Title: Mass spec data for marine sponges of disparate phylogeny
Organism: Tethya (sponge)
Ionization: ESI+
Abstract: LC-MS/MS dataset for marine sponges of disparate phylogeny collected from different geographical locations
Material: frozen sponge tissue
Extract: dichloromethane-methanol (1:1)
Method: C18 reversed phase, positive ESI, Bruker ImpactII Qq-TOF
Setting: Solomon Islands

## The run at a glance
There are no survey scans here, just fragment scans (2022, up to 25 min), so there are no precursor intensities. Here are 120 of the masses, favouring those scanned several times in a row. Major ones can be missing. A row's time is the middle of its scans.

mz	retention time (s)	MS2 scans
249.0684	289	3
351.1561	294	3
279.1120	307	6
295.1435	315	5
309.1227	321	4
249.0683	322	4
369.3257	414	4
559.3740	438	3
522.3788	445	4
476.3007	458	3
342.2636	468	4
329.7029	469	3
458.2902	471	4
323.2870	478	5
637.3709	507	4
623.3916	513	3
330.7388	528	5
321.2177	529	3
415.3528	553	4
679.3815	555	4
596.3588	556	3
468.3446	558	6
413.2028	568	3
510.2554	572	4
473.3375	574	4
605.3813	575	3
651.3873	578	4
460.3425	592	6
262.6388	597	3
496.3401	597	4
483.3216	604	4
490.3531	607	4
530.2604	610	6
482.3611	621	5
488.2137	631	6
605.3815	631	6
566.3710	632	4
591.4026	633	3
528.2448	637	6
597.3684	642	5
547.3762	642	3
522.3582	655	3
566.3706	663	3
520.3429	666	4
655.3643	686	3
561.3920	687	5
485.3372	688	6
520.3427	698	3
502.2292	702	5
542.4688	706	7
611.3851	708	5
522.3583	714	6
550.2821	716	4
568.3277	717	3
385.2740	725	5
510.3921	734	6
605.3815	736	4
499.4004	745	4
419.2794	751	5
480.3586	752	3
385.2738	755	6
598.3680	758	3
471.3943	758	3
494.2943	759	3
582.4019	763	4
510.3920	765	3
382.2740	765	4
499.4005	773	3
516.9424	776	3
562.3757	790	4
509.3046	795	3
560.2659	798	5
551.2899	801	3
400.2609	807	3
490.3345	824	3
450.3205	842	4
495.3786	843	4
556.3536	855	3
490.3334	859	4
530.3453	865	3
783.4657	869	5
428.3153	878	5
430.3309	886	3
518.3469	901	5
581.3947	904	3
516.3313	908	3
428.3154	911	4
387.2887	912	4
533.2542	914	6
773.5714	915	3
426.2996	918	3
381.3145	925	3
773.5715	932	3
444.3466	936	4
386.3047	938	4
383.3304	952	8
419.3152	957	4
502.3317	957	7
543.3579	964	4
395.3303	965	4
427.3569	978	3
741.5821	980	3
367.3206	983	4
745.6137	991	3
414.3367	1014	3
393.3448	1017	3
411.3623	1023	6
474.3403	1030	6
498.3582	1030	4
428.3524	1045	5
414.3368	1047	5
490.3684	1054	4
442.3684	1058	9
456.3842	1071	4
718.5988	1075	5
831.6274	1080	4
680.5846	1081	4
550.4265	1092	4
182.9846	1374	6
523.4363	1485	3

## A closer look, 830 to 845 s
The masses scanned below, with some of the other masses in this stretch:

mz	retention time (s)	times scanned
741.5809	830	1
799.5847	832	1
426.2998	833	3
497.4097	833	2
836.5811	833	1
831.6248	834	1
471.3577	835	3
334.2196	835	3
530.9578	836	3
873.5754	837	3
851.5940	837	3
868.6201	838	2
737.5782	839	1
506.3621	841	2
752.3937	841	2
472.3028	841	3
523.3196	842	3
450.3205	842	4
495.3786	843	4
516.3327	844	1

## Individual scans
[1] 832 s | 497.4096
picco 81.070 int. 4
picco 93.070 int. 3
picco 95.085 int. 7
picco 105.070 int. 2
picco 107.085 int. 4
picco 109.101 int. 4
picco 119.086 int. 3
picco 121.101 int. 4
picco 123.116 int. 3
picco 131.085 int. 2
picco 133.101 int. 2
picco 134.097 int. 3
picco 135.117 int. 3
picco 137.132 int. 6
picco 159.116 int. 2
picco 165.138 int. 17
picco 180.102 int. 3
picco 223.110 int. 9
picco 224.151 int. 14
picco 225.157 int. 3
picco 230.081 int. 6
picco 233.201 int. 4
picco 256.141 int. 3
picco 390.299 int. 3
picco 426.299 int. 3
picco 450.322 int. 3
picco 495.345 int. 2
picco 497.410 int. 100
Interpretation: Fragments with one fitting formula: 134.097 C9H12N+, 131.085 C10H11+, 119.086 C9H11+, 109.101 C8H13+, 105.070 C8H9+, 95.085 C7H11+, 93.070 C7H9+, 81.070 C6H9+. No formula scored well. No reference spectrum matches.

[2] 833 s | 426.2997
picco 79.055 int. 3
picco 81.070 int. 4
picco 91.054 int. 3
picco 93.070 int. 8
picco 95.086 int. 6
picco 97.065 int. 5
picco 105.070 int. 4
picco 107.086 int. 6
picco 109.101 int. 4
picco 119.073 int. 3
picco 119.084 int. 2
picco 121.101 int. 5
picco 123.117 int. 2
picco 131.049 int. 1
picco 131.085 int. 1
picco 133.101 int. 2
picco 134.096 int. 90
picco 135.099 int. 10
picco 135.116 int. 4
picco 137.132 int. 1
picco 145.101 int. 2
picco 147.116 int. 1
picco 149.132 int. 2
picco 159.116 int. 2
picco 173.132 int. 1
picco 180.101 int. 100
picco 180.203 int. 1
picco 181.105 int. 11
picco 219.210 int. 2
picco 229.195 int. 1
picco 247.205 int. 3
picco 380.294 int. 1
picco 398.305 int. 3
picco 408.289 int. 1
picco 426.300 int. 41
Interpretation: Ion C27H40NO3+, likely [M+H]+ of C27H39NO3; structure open. (p = 0.90).
Assigned peaks:
  81.070 C6H9+
  93.070 C7H9+
  95.086 C7H11+
  97.065 C6H9O+
  107.086 C8H11+
  109.101 C8H13+
  134.096 C9H12N+
  180.101 C10H14NO2+
  426.300 C27H40NO3+ precursor
Ranked candidates for C27H39NO3 [M+H]+:
  Spongidepsin, C#CCCCC1CC(C)CCC(C)CC(C)C(=O)N(C)C(Cc2ccccc2)C(=O)O1, p=0.44
  not listed, p=0.56

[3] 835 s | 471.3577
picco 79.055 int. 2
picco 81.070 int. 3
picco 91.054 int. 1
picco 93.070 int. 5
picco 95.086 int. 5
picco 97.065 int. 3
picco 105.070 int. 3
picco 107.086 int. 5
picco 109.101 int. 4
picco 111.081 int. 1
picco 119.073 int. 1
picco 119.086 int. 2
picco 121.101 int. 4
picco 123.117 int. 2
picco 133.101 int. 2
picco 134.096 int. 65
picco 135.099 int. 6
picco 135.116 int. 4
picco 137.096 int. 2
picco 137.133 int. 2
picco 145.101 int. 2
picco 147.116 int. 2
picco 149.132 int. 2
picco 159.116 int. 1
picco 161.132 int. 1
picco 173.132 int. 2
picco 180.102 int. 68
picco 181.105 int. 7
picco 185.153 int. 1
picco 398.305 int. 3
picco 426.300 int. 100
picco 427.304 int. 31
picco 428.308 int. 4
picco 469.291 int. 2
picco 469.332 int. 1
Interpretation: Ion formula probably C29H47N2O3+. (p = 0.75).
Assigned peaks:
  93.070 C7H9+
  95.086 C7H11+
  107.086 C8H11+
  109.101 C8H13+
  134.096 C9H12N+
  180.102 C10H14NO2+
  426.300 C27H40NO3+ (C2H7N lost)

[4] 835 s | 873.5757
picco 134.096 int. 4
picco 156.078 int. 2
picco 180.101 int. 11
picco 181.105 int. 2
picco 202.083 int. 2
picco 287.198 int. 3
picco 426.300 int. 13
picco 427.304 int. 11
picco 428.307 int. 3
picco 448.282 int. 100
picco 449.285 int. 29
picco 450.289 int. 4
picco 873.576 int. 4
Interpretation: Appears at about the same time as scan 2, and the two masses fit one molecule, C27H39NO3, as [M+H]+ there and [2M+Na]+ here. So this ion is probably C54H78N2NaO6+.
Assigned peaks:
  180.101 C10H14NO2+
  873.576 C54H78N2NaO6+ precursor

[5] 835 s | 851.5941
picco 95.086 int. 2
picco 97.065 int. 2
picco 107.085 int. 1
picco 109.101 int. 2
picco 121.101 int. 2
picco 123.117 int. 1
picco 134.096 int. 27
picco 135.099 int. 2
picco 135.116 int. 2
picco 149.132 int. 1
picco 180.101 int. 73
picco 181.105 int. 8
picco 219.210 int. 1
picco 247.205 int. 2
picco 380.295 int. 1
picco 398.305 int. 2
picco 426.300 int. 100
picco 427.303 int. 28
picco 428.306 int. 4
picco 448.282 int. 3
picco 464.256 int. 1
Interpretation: Appears at about the same time as scan 2, and the two masses fit one molecule, C27H39NO3, as [M+H]+ there and [2M+H]+ here. So this ion is probably C54H79N2O6+.
Assigned peaks:
  134.096 C9H12N+
  180.101 C10H14NO2+
  426.300 C27H40NO3+

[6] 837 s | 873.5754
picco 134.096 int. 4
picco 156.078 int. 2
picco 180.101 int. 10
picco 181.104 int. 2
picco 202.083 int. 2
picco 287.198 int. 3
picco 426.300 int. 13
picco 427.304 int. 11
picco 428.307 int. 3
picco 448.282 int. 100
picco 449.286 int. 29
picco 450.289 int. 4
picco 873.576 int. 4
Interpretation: Elutes with scan 2, and together they fit one molecule, C27H39NO3, as [M+H]+ there and [2M+Na]+ here. The ion is then C54H78N2NaO6+.
Assigned peaks:
  180.101 C10H14NO2+
  873.576 C54H78N2NaO6+ precursor

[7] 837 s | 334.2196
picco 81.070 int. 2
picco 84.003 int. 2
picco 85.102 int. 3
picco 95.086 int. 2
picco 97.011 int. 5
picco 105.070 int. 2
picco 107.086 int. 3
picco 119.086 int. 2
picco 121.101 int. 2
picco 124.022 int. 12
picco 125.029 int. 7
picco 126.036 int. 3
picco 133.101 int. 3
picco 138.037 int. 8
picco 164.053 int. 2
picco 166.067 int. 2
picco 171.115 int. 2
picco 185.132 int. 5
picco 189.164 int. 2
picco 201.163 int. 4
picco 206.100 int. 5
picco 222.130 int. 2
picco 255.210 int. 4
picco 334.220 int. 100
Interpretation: Ion formula probably C20H32NOS+. (p = 0.68).
Assigned peaks:
  81.070 C6H9+
  85.102 C6H13+
  95.086 C7H11+
  97.011 C5H5S+
  105.070 C8H9+
  107.086 C8H11+
  119.086 C9H11+
  124.022 C6H6NS+
  126.036 C6H8NS+
  138.037 C7H8NS+ (C13H24O lost)
  164.053 C9H10NS+ (C11H22O lost)
  166.067 C9H12NS+ (C11H20O lost)
  171.115 C13H15+ (C7H17NOS lost)
  185.132 C14H17+ (C6H15NOS lost)
  189.164 C14H21+ (C6H11NOS lost)
  201.163 C15H21+ (C5H11NOS lost)
  206.100 C12H16NS+ (C8H16O lost)
  222.130 C13H20NS+ (C7H12O lost)
  255.210 C19H27+ (CH5NOS lost)
  334.220 C20H32NOS+ precursor

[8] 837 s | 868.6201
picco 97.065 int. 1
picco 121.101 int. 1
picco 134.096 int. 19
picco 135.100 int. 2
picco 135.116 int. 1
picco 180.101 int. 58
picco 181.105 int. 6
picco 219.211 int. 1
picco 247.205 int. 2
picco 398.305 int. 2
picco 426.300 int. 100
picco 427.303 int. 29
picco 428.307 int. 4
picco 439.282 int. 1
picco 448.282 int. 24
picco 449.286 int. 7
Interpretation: Comes out with scan 2, and the two masses fit one molecule, C27H39NO3, as [M+H]+ there and [2M+NH4]+ here. So this ion is probably C54H82N3O6+.
Assigned peaks:
  134.096 C9H12N+
  180.101 C10H14NO2+
  426.300 C27H40NO3+

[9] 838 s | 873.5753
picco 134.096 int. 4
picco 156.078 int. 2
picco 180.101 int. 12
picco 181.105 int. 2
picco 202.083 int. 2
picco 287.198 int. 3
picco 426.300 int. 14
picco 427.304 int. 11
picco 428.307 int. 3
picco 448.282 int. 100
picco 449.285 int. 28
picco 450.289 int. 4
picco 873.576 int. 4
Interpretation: Appears at about the same time as scan 2, and together they fit one molecule, C27H39NO3, as [M+H]+ there and [2M+Na]+ here. The ion is then C54H78N2NaO6+.
Assigned peaks:
  134.096 C9H12N+
  180.101 C10H14NO2+
  873.576 C54H78N2NaO6+ precursor

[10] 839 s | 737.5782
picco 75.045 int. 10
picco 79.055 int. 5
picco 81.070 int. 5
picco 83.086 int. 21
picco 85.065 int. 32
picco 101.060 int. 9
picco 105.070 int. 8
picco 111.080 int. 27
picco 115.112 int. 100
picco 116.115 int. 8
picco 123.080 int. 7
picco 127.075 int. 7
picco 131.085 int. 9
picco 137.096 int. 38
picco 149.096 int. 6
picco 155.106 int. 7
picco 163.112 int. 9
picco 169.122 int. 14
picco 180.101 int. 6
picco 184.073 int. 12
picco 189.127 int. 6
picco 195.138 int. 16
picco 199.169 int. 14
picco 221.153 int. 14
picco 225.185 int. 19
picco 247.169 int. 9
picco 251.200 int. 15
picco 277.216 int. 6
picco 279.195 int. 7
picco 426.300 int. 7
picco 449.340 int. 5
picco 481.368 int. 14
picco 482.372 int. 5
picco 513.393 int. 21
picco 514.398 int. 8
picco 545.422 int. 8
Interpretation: Fragments with one fitting formula: 131.085 C10H11+, 105.070 C8H9+, 85.065 C5H9O+, 83.086 C6H11+, 75.045 C3H7O2+. Candidate ion formulas, none certain: C39H82N2O8P+ 0.09. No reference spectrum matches.

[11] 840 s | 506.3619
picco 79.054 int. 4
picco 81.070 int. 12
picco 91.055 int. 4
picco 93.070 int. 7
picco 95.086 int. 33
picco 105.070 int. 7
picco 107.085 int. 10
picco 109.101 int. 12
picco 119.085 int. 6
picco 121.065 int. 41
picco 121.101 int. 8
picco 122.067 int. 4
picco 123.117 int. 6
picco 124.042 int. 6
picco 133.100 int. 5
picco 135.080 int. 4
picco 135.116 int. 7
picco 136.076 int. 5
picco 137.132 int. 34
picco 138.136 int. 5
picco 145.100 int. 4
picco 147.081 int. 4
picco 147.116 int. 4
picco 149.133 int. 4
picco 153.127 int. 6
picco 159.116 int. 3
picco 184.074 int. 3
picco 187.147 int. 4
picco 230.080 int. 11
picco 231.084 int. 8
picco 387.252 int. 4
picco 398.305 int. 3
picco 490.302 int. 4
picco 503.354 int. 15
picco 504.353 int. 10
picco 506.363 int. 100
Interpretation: Ion formula probably C33H48NO3+. (p = 0.80).
Assigned peaks:
  79.054 C6H7+
  81.070 C6H9+
  91.055 C7H7+
  93.070 C7H9+
  95.086 C7H11+
  105.070 C8H9+
  107.085 C8H11+
  109.101 C8H13+
  119.085 C9H11+
  121.065 C8H9O+
  135.080 C9H11O+
  136.076 C8H10NO+
  145.100 C11H13+
  147.081 C10H11O+
  147.116 C11H15+
  149.133 C11H17+
  153.127 C10H17O+
  159.116 C12H15+
  187.147 C14H19+
  230.080 C13H12NO3+
  398.305 C26H40NO2+ (C7H8O lost)
  506.363 C33H48NO3+ precursor

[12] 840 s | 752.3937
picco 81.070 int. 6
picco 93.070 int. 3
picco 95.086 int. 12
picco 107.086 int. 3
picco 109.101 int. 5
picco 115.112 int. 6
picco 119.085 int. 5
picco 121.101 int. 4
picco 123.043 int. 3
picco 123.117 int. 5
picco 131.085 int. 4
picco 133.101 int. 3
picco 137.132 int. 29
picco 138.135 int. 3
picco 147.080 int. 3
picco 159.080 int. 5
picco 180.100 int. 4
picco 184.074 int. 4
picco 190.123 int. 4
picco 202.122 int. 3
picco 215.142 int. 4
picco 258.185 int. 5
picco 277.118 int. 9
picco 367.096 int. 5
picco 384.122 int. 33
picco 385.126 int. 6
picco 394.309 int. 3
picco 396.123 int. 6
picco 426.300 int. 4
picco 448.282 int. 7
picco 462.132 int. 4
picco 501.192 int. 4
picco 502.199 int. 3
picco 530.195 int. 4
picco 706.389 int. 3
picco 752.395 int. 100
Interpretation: Fragments with one fitting formula: 131.085 C10H11+, 119.085 C9H11+, 109.101 C8H13+, 107.086 C8H11+, 95.086 C7H11+, 93.070 C7H9+, 81.070 C6H9+. No formula scored well. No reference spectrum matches.

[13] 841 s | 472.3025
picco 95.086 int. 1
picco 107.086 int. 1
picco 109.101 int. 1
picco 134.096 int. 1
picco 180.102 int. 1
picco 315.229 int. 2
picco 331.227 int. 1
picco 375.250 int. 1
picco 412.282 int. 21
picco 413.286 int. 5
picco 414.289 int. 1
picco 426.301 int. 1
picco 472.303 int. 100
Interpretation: Ion C26H43NNaO5+, likely [M+Na]+ of C26H43NO5; structure open. (p = 0.97).
Assigned peaks:
  134.096 C9H12N+
  412.282 C24H39NNaO3+ (C2H4O2 lost)
  426.301 C25H41NNaO3+ (CH2O2 lost)
  472.303 C26H43NNaO5+ precursor

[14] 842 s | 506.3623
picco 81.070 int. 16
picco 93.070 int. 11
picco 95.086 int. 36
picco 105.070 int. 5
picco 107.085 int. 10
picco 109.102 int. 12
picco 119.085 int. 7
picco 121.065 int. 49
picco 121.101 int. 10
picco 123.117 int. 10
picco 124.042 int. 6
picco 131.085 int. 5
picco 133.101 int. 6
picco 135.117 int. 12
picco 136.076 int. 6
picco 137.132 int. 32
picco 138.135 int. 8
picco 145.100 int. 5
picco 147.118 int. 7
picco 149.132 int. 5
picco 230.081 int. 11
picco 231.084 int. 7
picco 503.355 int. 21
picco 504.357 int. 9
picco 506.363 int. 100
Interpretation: Ion formula probably C33H48NO3+. (p = 0.80).
Assigned peaks:
  81.070 C6H9+
  93.070 C7H9+
  95.086 C7H11+
  105.070 C8H9+
  107.085 C8H11+
  109.102 C8H13+
  119.085 C9H11+
  121.065 C8H9O+
  131.085 C10H11+
  136.076 C8H10NO+
  145.100 C11H13+
  147.118 C11H15+
  149.132 C11H17+
  230.081 C13H12NO3+

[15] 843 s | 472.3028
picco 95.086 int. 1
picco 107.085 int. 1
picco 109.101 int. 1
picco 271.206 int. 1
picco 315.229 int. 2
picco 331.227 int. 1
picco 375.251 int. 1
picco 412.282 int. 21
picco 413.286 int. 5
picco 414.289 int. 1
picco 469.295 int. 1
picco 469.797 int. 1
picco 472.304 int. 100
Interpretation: Ion C26H43NNaO5+, likely [M+Na]+ of C26H43NO5; structure open. (p = 0.97).
Assigned peaks:
  412.282 C24H39NNaO3+ (C2H4O2 lost)
  472.304 C26H43NNaO5+ precursor

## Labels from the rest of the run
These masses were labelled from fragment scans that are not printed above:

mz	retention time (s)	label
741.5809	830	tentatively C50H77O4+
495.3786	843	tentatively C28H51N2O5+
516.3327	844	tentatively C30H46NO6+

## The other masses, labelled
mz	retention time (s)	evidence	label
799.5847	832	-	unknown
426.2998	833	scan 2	probably C27H39NO3 [M+H]+
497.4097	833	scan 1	unknown
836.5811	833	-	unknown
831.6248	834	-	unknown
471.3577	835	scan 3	tentatively C29H47N2O3+
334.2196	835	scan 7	tentatively C20H32NOS+
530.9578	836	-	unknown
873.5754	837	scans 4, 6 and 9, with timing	probably [2M+Na]+ of the molecule that gives 426.2998 (C27H39NO3)
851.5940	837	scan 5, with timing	probably [2M+H]+ of the molecule that gives 426.2998 (C27H39NO3)
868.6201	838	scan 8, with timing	probably [2M+NH4]+ of the molecule that gives 426.2998 (C27H39NO3)
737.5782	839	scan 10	unknown
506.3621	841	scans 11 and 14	tentatively C33H48NO3+
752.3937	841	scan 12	unknown
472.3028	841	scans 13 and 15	probably C26H43NO5 [M+Na]+
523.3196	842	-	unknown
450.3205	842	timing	probably [M+H]+ of the molecule that gives 472.3028 (C26H43NO5)

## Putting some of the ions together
- At 833 s, 4 masses probably come from one molecule, C27H39NO3: 426.2998 [M+H]+, 851.5940 [2M+H]+, 873.5754 [2M+Na]+ and 868.6201 [2M+NH4]+.
- At 841 s, 2 masses probably come from one molecule, C26H43NO5: 472.3028 [M+Na]+ and 450.3205 [M+H]+.